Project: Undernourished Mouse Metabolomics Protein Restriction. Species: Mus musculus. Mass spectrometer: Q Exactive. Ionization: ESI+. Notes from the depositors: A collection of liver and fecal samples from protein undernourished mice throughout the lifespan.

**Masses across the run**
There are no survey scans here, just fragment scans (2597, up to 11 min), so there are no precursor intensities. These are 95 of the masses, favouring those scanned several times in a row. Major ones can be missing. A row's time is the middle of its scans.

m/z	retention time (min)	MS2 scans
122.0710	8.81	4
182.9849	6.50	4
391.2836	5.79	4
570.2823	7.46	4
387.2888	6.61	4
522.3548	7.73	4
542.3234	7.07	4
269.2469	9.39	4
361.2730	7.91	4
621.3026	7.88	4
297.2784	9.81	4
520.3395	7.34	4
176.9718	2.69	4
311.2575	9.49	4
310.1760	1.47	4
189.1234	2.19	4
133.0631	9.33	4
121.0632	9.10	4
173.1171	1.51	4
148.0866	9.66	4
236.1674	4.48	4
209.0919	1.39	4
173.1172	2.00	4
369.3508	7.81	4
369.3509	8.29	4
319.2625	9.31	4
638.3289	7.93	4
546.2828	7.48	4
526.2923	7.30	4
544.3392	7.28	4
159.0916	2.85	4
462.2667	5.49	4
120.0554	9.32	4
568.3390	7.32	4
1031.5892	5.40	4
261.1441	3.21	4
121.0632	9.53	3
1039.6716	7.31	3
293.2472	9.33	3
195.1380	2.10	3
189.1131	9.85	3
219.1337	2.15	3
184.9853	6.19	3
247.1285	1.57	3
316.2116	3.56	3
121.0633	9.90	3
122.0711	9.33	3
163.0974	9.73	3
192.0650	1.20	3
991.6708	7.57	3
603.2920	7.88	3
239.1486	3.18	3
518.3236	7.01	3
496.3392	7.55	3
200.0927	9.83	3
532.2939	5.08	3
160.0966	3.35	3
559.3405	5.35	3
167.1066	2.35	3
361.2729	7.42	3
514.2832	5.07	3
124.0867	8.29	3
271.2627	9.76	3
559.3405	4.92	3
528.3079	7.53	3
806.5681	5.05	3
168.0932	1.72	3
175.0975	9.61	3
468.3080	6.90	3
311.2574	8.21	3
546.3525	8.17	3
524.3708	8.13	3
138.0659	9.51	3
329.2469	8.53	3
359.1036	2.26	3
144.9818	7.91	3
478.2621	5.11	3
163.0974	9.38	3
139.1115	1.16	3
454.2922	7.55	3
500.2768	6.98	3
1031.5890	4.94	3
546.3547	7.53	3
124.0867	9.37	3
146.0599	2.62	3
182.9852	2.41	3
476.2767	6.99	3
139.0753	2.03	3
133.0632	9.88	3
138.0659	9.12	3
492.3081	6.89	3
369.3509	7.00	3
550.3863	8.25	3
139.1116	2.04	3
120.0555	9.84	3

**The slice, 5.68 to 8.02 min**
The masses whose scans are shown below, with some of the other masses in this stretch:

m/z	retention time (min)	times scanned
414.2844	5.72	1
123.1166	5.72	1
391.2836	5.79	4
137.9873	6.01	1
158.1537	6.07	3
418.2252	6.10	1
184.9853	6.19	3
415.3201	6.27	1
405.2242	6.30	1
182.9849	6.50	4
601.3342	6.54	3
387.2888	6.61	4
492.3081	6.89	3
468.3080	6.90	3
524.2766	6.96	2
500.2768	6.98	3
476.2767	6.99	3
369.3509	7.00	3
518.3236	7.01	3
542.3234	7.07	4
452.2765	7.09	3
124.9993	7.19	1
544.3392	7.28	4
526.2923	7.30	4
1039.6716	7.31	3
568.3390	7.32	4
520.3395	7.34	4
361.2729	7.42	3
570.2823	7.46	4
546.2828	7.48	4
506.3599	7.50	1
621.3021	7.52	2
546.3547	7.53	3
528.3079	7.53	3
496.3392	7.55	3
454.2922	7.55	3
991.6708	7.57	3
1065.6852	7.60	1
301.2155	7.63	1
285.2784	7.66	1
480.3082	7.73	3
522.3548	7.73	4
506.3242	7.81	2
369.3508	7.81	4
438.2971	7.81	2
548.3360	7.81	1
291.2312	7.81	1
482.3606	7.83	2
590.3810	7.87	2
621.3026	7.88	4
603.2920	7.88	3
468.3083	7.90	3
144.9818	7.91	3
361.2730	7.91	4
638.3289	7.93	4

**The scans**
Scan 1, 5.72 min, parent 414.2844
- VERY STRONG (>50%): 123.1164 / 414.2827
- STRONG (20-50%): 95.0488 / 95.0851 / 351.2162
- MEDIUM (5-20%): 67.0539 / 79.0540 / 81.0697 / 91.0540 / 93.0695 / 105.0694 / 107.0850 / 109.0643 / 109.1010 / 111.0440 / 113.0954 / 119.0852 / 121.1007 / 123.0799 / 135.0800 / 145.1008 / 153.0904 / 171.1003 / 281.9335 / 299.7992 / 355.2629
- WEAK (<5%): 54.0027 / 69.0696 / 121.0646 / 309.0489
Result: Peaks explained: 351.2162 C20H31O5+, 123.1164 C9H15+, 109.0643 C7H9O+, 95.0851 C7H11+, 95.0488 C6H7O+, 81.0697 C6H9+. Likely formula C22H36O6 ([M+NH4]+, ion C22H40NO6+).

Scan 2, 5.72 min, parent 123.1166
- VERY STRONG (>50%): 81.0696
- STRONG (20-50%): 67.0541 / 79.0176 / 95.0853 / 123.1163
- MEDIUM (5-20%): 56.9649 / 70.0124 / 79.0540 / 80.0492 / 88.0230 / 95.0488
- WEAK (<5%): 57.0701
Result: Mass differences fit C2H4 to 95.0853, C3H6 to 81.0696, C4H8 to 67.0541. Composition C9H15+; not identified further. A better scan would help confirm this.

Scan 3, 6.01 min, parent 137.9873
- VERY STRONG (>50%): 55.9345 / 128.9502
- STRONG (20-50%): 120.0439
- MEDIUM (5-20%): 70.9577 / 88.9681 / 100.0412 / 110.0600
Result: Likely inorganic or metal-containing ion.

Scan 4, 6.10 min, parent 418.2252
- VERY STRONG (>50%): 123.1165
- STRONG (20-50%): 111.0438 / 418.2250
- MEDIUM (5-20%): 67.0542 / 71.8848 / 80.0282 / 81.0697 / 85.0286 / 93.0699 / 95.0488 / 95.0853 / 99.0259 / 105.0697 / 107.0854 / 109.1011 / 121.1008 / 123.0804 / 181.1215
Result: Tentative formulas, best first: C20H36NO6S+ 0.83. The first would be C20H35NO6S as [M+H]+. If C20H36NO6S+: fragment formulas: 123.1165 C9H15+, 111.0438 C6H7O2+.

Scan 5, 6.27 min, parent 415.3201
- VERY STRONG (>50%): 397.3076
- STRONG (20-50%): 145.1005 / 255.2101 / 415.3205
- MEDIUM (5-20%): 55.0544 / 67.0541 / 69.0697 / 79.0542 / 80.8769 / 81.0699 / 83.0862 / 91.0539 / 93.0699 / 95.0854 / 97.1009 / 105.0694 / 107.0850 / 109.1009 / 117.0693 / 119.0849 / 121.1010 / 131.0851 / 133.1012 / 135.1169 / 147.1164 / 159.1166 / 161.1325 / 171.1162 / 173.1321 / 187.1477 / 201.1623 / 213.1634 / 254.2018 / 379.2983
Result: Mass differences fit 2 H2O to 379.2983. Tentatively trihydroxycholestanoic acid, CC(CCCC(C)C1CCC2C3C(O)CC4CC(O)CCC4(C)C3CC(O)C12C)C(=O)O or a related isomer (C27H46O5, [M+H-2H2O]+). Likely class: Steroids and steroid derivatives.
Possible structures for C27H46O5 [M+H-2H2O]+ (probability):
- trihydroxycholestanoic acid, CC(CCCC(C)C1CCC2C3C(O)CC4CC(O)CCC4(C)C3CC(O)C12C)C(=O)O (0.08)
- CCC1C(O)C2C(CC(O)C3(C)C(C(C)CC(C)C(=O)O)CCC23)C2(C)CCC(O)CC12 (0.03)
- none of these (0.89)

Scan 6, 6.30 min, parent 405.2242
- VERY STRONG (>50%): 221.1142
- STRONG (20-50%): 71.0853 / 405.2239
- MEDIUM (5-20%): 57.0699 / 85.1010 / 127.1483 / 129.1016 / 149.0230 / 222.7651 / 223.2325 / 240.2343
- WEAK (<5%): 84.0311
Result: Ion formula probably C21H34NaO6+.
Possible structures for C21H34O6 [M+Na]+ (probability):
- Dimeric dinactin, CCC1CC2CCC(O2)C(C)C(=O)OC(C)CC2CCC(O2)C(C)C(=O)O1 (0.11)
- none of these (0.89)

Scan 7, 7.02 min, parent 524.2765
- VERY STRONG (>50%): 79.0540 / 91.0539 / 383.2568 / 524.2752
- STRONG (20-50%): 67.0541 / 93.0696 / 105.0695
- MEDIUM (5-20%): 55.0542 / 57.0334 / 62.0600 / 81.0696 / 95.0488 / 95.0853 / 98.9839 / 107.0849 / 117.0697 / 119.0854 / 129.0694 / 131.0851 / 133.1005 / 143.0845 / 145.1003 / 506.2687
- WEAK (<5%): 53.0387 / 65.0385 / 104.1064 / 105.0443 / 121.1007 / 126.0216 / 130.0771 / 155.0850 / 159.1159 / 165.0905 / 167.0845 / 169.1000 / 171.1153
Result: Assigned ions: 383.2568 C25H35O3+, 91.0539 C7H7+, 79.0540 C6H7+. Formula only (level 4): C27H42NO7P, [M+H]+.

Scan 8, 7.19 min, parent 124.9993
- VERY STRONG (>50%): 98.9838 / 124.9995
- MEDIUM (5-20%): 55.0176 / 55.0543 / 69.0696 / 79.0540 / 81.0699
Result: Likely inorganic or metal-containing ion. A better scan would help confirm this.

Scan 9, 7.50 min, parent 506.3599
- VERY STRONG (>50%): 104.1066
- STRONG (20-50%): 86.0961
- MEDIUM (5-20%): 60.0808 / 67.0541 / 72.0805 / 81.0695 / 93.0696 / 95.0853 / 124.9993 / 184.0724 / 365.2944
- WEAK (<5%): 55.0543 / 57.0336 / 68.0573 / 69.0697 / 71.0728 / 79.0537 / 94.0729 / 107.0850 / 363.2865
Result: Peaks explained: 184.0724 C5H15NO4P+, 124.9993 C2H6O4P+, 104.1066 C5H14NO+, 86.0961 C5H12N+, 67.0541 C5H7+, 60.0808 C3H10N+. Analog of LPC O-18:0; mass difference -4.0313, -H4. (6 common, 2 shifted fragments) That gives C26H52NO6P ([M+H]+). Probably four fewer hydrogens (two more double bonds or rings); the site is not known. Treat the relationship as a lead only.

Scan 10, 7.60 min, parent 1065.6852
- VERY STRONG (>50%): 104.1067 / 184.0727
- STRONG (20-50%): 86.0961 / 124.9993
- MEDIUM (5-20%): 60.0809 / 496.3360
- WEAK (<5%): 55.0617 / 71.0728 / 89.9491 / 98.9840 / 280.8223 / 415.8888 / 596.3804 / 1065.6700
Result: Lipid LPC 18:1 (C26H52NO7P, [2M+Na]+); chains and positions are not fixed. Another ion of the same compound would help confirm this.

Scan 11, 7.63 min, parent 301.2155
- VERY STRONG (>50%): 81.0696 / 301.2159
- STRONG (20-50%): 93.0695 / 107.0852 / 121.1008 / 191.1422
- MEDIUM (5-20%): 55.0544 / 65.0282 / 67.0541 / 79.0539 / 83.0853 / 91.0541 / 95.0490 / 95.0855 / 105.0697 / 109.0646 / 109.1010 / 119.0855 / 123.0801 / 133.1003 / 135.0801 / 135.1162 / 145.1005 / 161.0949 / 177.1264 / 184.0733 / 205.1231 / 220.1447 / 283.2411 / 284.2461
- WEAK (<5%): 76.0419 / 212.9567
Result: Peaks explained: 191.1422 C13H19O+, 93.0695 C7H9+, 81.0696 C6H9+. Composition C20H29O2+; not identified further.

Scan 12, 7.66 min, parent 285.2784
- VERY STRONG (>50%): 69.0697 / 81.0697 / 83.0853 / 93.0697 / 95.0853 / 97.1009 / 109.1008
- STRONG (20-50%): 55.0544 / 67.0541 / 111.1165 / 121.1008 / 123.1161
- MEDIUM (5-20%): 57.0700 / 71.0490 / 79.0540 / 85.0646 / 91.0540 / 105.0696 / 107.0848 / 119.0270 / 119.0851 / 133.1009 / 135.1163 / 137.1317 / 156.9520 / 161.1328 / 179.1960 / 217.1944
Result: Assigned product ions: 95.0853 C7H11+, 81.0697 C6H9+, 69.0697 C5H9+. Composition C18H37O2+; not identified further. Likely class: Fatty Acyls.

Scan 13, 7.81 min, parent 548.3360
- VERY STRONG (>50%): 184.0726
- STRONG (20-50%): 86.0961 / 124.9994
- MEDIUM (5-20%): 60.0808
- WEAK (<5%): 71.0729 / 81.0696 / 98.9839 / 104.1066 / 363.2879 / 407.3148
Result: Fragment formulas: 184.0726 C5H15NO4P+, 124.9994 C2H6O4P+, 86.0961 C5H12N+, 60.0808 C3H10N+. Composition C27H51NO8P+; not identified further.

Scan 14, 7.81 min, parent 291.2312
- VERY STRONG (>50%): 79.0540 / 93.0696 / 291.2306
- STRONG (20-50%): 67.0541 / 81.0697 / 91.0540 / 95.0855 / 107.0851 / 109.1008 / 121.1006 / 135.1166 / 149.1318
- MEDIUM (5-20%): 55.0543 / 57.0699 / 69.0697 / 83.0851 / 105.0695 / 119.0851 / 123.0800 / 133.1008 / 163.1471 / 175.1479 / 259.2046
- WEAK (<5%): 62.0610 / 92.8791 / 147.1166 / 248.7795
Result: Fragments: 135.1166 C10H15+, 121.1006 C9H13+, 107.0851 C8H11+, 93.0696 C7H9+, 81.0697 C6H9+, 79.0540 C6H7+. Composition C19H31O2+; not identified further. Likely class: Fatty Acyls.

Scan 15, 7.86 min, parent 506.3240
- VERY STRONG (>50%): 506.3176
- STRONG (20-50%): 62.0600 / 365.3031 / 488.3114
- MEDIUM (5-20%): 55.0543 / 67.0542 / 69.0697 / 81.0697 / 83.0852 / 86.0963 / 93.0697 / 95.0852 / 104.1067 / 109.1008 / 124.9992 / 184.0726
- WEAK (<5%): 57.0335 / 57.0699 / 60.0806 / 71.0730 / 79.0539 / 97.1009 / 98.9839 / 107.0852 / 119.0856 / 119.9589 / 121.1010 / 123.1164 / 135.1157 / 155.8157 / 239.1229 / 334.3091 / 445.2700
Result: Fragments: 488.3114 C25H47NO6P+, 365.3031 C23H41O3+, 67.0542 C5H7+, 62.0600 C2H8NO+. Precursor ion composition C25H49NO7P+; no structure assigned.

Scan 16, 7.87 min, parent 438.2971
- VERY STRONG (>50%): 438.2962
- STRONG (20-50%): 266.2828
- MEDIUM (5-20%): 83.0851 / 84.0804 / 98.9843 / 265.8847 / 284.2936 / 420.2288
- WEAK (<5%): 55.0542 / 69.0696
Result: Likely formula C21H44NO6P ([M+H]+, ion C21H45NO6P+). Likely class: Glycerophospholipids.
Possible structures for C21H44NO6P [M+H]+ (probability):
- CCCCCCCCCCCCCCC=CNCCOP(=O)(O)OCC(O)CO (in silico) (0.06)
- CCCCCCCCCCCCCCC=COCC(CO)OP(=O)(O)OCCN (0.05)
- none of these (0.89)

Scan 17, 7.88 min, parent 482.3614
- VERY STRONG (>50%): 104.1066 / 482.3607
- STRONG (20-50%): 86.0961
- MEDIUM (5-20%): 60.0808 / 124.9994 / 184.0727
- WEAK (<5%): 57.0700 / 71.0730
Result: Lipid LPC O-16:0 (C24H52NO6P, [M+H]+), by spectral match.

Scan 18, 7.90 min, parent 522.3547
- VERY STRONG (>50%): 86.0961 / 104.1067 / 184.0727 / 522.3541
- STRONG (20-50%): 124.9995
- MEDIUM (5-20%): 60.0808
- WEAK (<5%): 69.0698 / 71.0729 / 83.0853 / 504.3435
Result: LPC 18:1, C26H52NO7P, [M+H]+; lysophosphatidylcholine by its class-specific fragments. The chain is known only by its carbons and double bonds.

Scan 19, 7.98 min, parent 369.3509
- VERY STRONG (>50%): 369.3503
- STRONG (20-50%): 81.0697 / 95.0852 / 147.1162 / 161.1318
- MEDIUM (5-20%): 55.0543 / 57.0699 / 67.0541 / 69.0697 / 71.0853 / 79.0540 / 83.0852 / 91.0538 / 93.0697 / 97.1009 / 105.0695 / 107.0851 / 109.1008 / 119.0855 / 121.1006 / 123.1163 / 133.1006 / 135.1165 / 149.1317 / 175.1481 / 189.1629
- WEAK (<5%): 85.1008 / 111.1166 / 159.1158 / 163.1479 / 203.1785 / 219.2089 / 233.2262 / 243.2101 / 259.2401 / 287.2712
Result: Fragment formulas: 161.1318 C12H17+, 147.1162 C11H15+, 135.1165 C10H15+, 109.1008 C8H13+, 95.0852 C7H11+, 81.0697 C6H9+. Composition C27H45+; not identified further.

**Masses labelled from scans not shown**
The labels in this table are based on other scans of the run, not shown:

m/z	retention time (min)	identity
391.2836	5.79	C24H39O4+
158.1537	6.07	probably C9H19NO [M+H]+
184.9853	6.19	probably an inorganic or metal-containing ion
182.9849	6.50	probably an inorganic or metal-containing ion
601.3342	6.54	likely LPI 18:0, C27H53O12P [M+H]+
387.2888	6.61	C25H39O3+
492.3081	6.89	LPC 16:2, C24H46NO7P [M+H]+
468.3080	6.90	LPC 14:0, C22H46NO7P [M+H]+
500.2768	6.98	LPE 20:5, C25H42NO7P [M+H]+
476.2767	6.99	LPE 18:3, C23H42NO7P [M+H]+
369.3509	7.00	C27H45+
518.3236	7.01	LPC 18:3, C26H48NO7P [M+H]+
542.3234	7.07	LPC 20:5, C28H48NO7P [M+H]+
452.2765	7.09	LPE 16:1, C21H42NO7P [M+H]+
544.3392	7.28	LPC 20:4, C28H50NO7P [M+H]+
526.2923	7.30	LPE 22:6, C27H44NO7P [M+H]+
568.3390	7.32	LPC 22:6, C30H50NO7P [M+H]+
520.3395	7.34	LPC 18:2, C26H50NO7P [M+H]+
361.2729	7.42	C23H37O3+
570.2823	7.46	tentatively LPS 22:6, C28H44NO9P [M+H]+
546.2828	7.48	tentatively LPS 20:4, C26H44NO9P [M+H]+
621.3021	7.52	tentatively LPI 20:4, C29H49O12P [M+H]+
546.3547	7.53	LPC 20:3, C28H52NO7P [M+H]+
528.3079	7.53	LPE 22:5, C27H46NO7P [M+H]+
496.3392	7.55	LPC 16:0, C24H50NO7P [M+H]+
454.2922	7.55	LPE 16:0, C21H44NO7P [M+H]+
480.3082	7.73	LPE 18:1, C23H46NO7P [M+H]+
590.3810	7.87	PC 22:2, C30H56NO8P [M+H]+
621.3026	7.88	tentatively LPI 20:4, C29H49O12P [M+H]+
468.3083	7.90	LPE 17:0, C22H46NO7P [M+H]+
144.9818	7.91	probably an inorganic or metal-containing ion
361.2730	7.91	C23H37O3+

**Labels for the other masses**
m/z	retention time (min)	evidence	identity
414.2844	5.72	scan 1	probably C22H36O6 [M+NH4]+
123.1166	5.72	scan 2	probably C9H15+
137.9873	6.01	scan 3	probably an inorganic or metal-containing ion
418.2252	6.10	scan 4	no label
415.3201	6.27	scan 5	tentatively trihydroxycholestanoic acid or an isomer, C27H46O5 [M+H-2H2O]+
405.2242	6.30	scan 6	tentatively C21H34NaO6+
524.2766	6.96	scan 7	probably C27H42NO7P [M+H]+
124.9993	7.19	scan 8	probably an inorganic or metal-containing ion
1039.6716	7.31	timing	probably [2M+H]+ of the molecule that gives 520.3395 (LPC 18:2)
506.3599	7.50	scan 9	probably C26H52NO6P [M+H]+
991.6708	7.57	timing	probably [2M+H]+ of the molecule that gives 496.3392 (LPC 16:0)
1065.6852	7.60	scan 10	likely LPC 18:1, C26H52NO7P [2M+Na]+
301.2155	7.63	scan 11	C20H29O2+
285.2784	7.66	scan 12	C18H37O2+
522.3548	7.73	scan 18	LPC 18:1, C26H52NO7P [M+H]+
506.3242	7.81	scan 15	C25H49NO7P+
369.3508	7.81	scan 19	C27H45+
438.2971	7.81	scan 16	probably C21H44NO6P [M+H]+
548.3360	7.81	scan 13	C27H51NO8P+
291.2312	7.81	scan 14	C19H31O2+
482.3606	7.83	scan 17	putatively LPC O-16:0, C24H52NO6P [M+H]+
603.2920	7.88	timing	probably [M+H-H2O]+ of the molecule that gives 621.3026 (tentatively LPI 20:4)
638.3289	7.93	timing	probably [M+NH4]+ of the molecule that gives 621.3026 (tentatively LPI 20:4)

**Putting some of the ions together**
- At 7.34 min, 2 masses probably come from one molecule, LPC 18:2 (C26H50NO7P): 520.3395 [M+H]+ and 1039.6716 [2M+H]+.
- At 7.55 min, 2 masses probably come from one molecule, LPC 16:0 (C24H50NO7P): 496.3392 [M+H]+ and 991.6708 [2M+H]+.
- At 7.88 min, 3 masses probably come from one molecule, tentatively LPI 20:4 (C29H49O12P): 621.3026 [M+H]+, 638.3289 [M+NH4]+ and 603.2920 [M+H-H2O]+.